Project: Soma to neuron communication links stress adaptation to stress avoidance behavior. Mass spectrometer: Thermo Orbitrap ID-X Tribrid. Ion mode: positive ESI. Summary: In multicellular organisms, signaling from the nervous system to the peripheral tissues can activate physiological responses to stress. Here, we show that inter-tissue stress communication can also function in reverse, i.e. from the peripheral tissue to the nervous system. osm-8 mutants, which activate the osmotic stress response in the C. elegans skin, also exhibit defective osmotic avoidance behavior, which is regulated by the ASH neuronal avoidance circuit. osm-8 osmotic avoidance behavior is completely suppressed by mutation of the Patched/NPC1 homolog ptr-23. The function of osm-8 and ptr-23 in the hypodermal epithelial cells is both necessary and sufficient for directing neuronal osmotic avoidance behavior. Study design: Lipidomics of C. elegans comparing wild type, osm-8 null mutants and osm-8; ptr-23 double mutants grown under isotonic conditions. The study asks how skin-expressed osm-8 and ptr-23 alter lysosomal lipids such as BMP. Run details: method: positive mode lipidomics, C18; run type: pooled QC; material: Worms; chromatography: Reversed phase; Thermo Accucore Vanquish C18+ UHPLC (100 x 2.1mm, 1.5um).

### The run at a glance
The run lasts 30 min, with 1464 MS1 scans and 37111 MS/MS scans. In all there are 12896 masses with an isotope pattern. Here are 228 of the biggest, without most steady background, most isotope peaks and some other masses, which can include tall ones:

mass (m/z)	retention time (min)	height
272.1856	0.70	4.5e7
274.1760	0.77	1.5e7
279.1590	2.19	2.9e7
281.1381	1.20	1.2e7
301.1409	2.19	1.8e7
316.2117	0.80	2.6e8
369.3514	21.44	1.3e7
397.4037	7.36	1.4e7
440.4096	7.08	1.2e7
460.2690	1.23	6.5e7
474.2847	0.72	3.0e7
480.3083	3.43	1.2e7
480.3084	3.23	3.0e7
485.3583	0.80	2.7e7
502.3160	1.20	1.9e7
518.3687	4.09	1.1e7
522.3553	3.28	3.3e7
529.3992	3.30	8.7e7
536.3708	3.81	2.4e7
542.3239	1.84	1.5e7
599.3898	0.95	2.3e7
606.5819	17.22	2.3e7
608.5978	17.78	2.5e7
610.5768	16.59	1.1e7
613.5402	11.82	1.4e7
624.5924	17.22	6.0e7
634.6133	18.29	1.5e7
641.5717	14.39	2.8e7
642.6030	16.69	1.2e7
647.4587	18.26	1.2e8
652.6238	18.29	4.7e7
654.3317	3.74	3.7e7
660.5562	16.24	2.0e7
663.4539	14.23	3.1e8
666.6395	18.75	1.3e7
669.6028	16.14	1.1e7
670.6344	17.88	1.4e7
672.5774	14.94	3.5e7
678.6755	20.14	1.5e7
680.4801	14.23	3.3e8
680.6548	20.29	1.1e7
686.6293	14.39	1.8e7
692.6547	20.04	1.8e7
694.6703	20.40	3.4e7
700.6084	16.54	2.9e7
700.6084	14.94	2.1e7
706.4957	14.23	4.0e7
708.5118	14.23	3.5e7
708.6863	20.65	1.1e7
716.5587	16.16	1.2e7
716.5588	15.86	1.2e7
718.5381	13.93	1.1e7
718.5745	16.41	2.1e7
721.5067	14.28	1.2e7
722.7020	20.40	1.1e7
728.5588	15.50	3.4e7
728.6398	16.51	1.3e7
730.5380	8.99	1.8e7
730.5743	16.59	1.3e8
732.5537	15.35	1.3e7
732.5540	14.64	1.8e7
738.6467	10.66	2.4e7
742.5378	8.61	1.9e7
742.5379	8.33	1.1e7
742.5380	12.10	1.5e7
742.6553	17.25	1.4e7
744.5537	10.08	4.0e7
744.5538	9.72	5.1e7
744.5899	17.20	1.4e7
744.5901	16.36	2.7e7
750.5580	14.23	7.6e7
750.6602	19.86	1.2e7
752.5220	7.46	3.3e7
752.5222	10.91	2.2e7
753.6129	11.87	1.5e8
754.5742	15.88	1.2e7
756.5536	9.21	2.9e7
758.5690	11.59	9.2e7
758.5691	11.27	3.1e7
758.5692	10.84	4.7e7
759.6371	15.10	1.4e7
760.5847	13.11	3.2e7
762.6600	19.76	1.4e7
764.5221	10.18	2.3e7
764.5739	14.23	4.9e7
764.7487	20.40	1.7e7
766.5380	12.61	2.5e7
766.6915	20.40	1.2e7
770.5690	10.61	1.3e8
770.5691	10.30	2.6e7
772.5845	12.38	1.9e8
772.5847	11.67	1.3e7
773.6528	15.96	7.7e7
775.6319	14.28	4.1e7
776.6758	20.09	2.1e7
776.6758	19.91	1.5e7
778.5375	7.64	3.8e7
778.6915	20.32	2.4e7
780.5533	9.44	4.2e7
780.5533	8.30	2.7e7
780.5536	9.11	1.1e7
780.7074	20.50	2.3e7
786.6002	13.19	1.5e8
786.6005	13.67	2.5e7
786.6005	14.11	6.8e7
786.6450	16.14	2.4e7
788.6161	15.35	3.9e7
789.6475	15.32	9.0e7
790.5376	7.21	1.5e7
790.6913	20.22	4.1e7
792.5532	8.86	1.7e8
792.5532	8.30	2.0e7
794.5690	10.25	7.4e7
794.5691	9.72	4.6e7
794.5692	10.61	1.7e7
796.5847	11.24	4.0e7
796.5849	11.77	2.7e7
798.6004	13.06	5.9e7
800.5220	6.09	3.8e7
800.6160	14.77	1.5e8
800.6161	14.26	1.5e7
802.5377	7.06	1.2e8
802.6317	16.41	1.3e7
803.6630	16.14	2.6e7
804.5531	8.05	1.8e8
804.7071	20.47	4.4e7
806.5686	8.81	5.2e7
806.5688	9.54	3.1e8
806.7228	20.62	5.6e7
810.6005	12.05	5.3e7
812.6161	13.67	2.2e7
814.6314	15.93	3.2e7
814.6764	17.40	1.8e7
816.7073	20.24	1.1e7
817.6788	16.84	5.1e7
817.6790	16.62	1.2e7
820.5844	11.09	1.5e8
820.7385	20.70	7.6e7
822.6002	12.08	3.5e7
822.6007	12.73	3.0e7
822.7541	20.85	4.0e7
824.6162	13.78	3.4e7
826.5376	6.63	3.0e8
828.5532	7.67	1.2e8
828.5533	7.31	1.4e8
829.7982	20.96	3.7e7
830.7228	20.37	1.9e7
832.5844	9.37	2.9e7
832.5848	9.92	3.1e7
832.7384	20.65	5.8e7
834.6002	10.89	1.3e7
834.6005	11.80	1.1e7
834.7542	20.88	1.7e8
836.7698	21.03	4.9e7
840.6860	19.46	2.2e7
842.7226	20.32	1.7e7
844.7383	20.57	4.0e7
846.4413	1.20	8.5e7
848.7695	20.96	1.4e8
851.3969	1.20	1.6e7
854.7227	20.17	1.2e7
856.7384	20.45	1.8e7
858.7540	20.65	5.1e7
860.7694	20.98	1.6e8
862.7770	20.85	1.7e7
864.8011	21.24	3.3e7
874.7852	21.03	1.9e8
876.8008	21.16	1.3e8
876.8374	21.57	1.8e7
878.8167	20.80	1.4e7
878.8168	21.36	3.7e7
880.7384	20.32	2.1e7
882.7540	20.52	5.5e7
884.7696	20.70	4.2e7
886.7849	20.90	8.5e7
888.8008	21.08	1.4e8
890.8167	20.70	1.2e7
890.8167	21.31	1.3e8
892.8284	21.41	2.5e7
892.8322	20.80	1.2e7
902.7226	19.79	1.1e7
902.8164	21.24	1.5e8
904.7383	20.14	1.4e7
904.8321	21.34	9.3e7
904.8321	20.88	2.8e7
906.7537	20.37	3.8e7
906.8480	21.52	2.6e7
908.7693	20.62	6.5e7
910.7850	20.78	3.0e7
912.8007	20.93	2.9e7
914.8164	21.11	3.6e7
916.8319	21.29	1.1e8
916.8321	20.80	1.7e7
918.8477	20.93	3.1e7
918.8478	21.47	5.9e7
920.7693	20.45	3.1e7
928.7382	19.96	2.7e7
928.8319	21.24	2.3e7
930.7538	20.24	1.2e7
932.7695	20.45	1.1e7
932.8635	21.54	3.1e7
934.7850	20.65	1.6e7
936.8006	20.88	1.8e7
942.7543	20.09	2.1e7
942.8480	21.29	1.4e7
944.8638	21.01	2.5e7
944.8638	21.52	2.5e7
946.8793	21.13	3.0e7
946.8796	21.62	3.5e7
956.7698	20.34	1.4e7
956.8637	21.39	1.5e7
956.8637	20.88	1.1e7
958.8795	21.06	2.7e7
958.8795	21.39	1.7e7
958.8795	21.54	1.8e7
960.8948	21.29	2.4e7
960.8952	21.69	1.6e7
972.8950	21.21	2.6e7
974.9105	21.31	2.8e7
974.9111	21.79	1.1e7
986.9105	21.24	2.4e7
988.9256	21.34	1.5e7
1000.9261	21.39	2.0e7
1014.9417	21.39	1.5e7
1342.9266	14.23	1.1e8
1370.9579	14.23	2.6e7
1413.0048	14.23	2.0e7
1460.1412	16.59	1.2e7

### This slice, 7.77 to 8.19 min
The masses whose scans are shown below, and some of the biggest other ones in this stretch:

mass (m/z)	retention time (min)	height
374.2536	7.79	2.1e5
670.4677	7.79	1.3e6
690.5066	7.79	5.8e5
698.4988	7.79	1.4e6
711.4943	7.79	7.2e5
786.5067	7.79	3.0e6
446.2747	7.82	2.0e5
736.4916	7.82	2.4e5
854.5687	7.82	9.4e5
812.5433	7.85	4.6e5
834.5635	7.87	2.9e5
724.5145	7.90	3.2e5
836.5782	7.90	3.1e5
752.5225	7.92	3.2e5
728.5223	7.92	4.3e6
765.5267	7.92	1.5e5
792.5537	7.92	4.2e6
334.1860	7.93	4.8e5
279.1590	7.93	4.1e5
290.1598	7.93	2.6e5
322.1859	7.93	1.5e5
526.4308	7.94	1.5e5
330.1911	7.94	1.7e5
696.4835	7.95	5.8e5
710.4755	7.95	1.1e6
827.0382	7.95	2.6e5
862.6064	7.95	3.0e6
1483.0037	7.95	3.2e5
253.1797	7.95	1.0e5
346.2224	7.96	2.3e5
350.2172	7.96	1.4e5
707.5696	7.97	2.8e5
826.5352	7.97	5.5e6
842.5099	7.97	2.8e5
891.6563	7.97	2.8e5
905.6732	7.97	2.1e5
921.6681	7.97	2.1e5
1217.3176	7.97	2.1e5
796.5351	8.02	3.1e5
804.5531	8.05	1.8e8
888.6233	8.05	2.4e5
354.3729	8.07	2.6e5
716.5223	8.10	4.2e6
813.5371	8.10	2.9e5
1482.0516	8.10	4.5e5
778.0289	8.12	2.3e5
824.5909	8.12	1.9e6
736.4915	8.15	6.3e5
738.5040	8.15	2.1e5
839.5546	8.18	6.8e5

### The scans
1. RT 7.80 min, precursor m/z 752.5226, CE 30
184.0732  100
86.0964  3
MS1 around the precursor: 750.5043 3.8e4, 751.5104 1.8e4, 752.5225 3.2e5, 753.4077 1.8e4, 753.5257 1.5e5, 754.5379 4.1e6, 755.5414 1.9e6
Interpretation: Lipid: PC 34:5 (C42H74NO8P, [M+H]+). Sum composition; the individual chains are not resolved.

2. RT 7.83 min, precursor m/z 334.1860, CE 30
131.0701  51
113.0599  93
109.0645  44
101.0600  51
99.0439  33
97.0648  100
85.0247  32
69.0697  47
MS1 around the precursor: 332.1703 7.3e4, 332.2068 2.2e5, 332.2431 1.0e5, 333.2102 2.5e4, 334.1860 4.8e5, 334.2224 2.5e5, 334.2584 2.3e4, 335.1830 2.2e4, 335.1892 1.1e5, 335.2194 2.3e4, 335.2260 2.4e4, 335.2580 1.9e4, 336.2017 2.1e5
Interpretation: Fragment formulas: 113.0599 C6H9O2+, 97.0648 C6H9O+. Composition C15H28NO7+; not identified further. Confidence 0.97.

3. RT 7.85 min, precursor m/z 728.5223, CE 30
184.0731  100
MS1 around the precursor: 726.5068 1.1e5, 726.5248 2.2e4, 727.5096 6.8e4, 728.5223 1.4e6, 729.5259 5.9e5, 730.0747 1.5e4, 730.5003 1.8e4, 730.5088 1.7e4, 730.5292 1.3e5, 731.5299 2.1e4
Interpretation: [M+H]+ of PC 32:3, C40H74NO8P. Confidence 0.97.

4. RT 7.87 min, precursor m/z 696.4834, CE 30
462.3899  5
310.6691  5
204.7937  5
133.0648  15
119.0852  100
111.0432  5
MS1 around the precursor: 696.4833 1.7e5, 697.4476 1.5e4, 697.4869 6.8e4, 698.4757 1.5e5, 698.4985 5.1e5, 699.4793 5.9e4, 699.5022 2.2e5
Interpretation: Fragments with one fitting formula: 119.0852 C9H11+. Formula candidates: C42H66NO7+ 0.50.

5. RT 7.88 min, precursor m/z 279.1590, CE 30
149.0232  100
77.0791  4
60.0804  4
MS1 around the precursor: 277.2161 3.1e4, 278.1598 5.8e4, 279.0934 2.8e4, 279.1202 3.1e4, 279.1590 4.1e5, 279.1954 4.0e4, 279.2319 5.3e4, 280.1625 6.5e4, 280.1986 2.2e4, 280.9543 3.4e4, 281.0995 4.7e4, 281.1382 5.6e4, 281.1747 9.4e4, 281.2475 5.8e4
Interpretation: Composition C16H23O4+; not identified further. Confidence 0.93. Likely class: Benzene and substituted derivatives.
Chance of each structure for C16H22O4 [M+H]+:
Dibutyl phthalate, CCCCOC(=O)c1ccccc1C(=O)OCCCC 0.26
Diisobutyl phthalate, CC(C)COC(=O)c1ccccc1C(=O)OCC(C)C 0.05
Octyl hydrogen phthalate, CCCCCCCCOC(=O)c1ccccc1C(=O)O 0.04
not listed 0.65

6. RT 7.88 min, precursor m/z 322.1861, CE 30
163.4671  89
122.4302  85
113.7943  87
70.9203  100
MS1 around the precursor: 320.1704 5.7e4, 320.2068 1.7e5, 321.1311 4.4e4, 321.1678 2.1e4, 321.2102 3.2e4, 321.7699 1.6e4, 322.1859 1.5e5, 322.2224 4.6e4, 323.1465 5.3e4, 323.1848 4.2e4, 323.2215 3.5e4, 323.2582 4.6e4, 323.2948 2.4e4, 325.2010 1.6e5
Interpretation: Ion formula probably C14H28NO7+. This scan alone may not settle the call. Much of the strong signal is not assigned to this ion.

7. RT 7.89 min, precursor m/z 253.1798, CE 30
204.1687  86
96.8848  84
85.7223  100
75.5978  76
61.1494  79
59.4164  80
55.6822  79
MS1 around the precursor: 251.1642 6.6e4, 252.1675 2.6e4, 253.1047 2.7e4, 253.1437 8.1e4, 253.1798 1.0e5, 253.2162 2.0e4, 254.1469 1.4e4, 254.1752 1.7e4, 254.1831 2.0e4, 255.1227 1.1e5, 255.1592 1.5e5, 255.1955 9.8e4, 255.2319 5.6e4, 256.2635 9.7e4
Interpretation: Ion formula probably C15H25O3+. This scan alone may not settle the call. Much of the strong signal is not assigned to this ion. The spectrum may be mixed.

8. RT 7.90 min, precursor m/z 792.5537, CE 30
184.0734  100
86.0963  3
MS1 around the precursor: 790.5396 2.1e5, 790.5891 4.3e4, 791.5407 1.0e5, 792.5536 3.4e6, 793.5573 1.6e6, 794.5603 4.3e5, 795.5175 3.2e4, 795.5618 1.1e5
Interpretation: Ion formula probably C45H79NO8P+.

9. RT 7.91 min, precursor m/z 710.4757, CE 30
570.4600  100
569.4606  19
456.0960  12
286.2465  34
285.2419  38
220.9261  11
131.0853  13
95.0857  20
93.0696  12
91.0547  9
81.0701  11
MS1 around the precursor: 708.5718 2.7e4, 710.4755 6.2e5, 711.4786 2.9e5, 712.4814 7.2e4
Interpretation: Fragment formulas: 285.2419 C17H33O3+, 131.0853 C10H11+, 95.0857 C7H11+, 93.0696 C7H9+. Ion formula probably C39H69NO8P+.

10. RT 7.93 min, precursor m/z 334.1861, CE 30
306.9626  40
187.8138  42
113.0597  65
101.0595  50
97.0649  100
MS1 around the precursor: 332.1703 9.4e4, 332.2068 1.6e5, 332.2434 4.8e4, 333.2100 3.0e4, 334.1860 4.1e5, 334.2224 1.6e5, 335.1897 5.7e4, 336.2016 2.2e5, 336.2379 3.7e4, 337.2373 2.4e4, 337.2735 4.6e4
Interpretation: Assigned product ions: 113.0597 C6H9O2+, 101.0595 C5H9O2+, 97.0649 C6H9O+. Ion formula probably C15H28NO7+. Confidence 0.64.

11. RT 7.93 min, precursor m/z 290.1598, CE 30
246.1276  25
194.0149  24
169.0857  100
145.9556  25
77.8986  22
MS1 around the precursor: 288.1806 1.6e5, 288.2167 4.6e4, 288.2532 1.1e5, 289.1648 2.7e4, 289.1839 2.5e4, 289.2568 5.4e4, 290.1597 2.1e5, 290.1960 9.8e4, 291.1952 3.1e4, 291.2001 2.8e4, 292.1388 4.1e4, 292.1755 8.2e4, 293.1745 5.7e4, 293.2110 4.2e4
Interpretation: Composition C13H24NO6+; not identified further. This scan alone may not settle the call. Confidence 0.95.
Chance of each structure for C13H23NO6 [M+H]+:
diethyl 2-[(2S)-4-methyl-1-nitropentan-2-yl]propanedioate, CCOC(=O)C(C(=O)OCC)C(CC(C)C)C[N+](=O)[O-] 0.21
not listed 0.79

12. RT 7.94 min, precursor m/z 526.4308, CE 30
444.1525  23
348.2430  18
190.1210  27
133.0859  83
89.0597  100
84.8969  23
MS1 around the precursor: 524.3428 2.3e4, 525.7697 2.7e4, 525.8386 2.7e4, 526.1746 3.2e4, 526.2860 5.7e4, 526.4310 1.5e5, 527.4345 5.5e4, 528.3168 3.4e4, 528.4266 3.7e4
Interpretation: Ion formula probably C27H60NO8+. This scan alone may not settle the call. Confidence 0.80.

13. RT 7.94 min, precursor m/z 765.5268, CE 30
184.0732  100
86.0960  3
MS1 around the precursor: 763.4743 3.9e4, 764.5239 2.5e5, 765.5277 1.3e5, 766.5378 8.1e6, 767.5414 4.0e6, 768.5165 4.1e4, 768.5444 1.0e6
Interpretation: Tentatively CCC=CCC=CCC=CCC=CCC=CCCCCCC(=O)OCC(COP(=O)(O)OCCN(C)C)OC(=O)CCCCCCCC=CCCCC or a related isomer (C43H74NO8P, [M+H]+). Confidence 0.52. Likely class: Glycerophospholipids. What was isolated is the M+1 isotope of that ion.

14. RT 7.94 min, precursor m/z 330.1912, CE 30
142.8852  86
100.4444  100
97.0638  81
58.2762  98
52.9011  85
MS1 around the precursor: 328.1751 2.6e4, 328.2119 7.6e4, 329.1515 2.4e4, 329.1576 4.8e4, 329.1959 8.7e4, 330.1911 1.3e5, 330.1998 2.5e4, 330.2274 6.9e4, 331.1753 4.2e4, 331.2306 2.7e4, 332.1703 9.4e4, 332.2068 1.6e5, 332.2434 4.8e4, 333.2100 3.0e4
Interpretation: Ion formula probably C16H28NO6+. This scan alone may not settle the call. Much of the strong signal is not assigned to this ion.

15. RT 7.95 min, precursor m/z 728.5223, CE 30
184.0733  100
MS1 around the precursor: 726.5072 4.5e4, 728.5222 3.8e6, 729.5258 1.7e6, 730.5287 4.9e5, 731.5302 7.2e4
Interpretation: [M+H]+ of PC 32:3, C40H74NO8P. Confidence 0.97.

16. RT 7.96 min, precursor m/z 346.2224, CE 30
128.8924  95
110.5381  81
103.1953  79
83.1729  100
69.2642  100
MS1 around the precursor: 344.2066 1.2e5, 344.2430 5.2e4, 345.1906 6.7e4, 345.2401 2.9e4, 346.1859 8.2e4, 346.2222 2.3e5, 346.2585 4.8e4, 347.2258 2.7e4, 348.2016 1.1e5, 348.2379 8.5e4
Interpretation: Ion formula probably C17H32NO6+. This scan alone may not settle the call. Much of the strong signal is not assigned to this ion.

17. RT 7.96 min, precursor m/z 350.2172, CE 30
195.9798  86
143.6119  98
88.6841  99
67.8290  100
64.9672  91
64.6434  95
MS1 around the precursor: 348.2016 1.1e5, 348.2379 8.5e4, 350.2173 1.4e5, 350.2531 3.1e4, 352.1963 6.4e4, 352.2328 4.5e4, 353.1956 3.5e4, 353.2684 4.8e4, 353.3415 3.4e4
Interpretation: Ion formula probably C16H32NO7+. This ion alone may not settle the call. Much of the strong signal is not assigned to this ion.

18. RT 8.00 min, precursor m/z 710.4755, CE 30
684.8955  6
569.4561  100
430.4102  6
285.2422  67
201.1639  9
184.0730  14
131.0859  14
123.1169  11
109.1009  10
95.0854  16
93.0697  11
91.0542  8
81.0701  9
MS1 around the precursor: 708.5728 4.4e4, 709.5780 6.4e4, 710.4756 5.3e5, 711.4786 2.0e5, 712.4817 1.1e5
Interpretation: Fragments: 569.4561 C37H61O4+, 285.2422 C17H33O3+, 95.0854 C7H11+. Composition C39H69NO8P+; not identified further. Confidence 1.00. Likely class: Glycerophospholipids.

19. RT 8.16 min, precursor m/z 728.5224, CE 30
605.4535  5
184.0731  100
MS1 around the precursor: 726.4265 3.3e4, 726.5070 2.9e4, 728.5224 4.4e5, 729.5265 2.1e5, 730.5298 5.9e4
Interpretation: Peaks explained: 605.4535 C33H66O7P+, 184.0731 C5H15NO4P+. [M+H]+ of PC 32:3, C40H74NO8P. Confidence 0.97.

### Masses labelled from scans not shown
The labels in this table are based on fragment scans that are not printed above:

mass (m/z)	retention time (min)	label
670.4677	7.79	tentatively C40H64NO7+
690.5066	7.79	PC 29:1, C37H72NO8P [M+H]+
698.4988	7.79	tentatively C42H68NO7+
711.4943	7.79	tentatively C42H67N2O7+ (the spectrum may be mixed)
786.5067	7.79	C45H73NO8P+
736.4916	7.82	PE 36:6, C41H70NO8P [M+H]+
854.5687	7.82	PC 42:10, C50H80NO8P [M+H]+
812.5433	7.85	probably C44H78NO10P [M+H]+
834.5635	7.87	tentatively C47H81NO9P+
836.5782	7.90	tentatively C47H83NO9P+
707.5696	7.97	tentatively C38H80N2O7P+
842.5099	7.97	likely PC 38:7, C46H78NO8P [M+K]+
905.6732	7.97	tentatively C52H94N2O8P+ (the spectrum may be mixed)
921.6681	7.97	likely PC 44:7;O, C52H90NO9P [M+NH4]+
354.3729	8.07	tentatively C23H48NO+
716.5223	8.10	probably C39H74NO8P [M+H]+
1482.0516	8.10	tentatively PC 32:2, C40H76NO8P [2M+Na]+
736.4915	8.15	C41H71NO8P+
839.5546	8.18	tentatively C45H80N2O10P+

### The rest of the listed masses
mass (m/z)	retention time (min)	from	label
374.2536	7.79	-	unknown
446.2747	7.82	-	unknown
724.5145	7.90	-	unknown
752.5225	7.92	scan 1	PC 34:5, C42H74NO8P [M+H]+
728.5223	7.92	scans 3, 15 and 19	PC 32:3, C40H74NO8P [M+H]+
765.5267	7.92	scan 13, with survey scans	probably an isotope peak of 764.5231
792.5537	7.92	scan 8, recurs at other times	tentatively C45H79NO8P+ (perhaps background, or a peak's tail)
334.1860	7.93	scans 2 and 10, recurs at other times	C15H28NO7+ (perhaps background, or a peak's tail)
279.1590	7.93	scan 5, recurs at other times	C16H23O4+ (perhaps background, or a peak's tail)
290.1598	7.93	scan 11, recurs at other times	probably C13H24NO6+ (perhaps background, or a peak's tail)
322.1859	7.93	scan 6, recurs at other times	tentatively C14H28NO7+ (the spectrum may be mixed) (perhaps background, or a peak's tail)
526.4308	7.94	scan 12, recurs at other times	tentatively C27H60NO8+ (perhaps background, or a peak's tail)
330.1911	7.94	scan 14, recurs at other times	tentatively C16H28NO6+ (the spectrum may be mixed) (perhaps background, or a peak's tail)
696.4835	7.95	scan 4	unknown
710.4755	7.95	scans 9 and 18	tentatively C39H69NO8P+
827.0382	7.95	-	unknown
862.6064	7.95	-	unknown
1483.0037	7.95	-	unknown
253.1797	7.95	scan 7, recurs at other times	tentatively C15H25O3+ (the spectrum may be mixed) (perhaps background, or a peak's tail)
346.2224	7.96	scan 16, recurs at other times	tentatively C17H32NO6+ (the spectrum may be mixed) (perhaps background, or a peak's tail)
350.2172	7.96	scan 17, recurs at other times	tentatively C16H32NO7+ (the spectrum may be mixed) (perhaps background, or a peak's tail)
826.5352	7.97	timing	probably [M+Na]+ of the molecule that gives 842.5099 (likely PC 38:7)
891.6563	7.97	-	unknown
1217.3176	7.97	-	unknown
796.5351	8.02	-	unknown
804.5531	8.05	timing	probably [M+H]+ of the molecule that gives 842.5099 (likely PC 38:7)
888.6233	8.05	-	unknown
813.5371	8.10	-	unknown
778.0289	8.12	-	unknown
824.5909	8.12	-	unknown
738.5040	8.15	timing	probably [M+Na]+ of the molecule that gives 716.5223 (C39H74NO8P)

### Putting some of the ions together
- At 7.97 min, 3 masses probably come from one molecule, likely PC 38:7 (C46H78NO8P): 842.5099 [M+K]+, 804.5531 [M+H]+ and 826.5352 [M+Na]+.
- At 8.10 min, 2 masses probably come from one molecule, C39H74NO8P: 716.5223 [M+H]+ and 738.5040 [M+Na]+.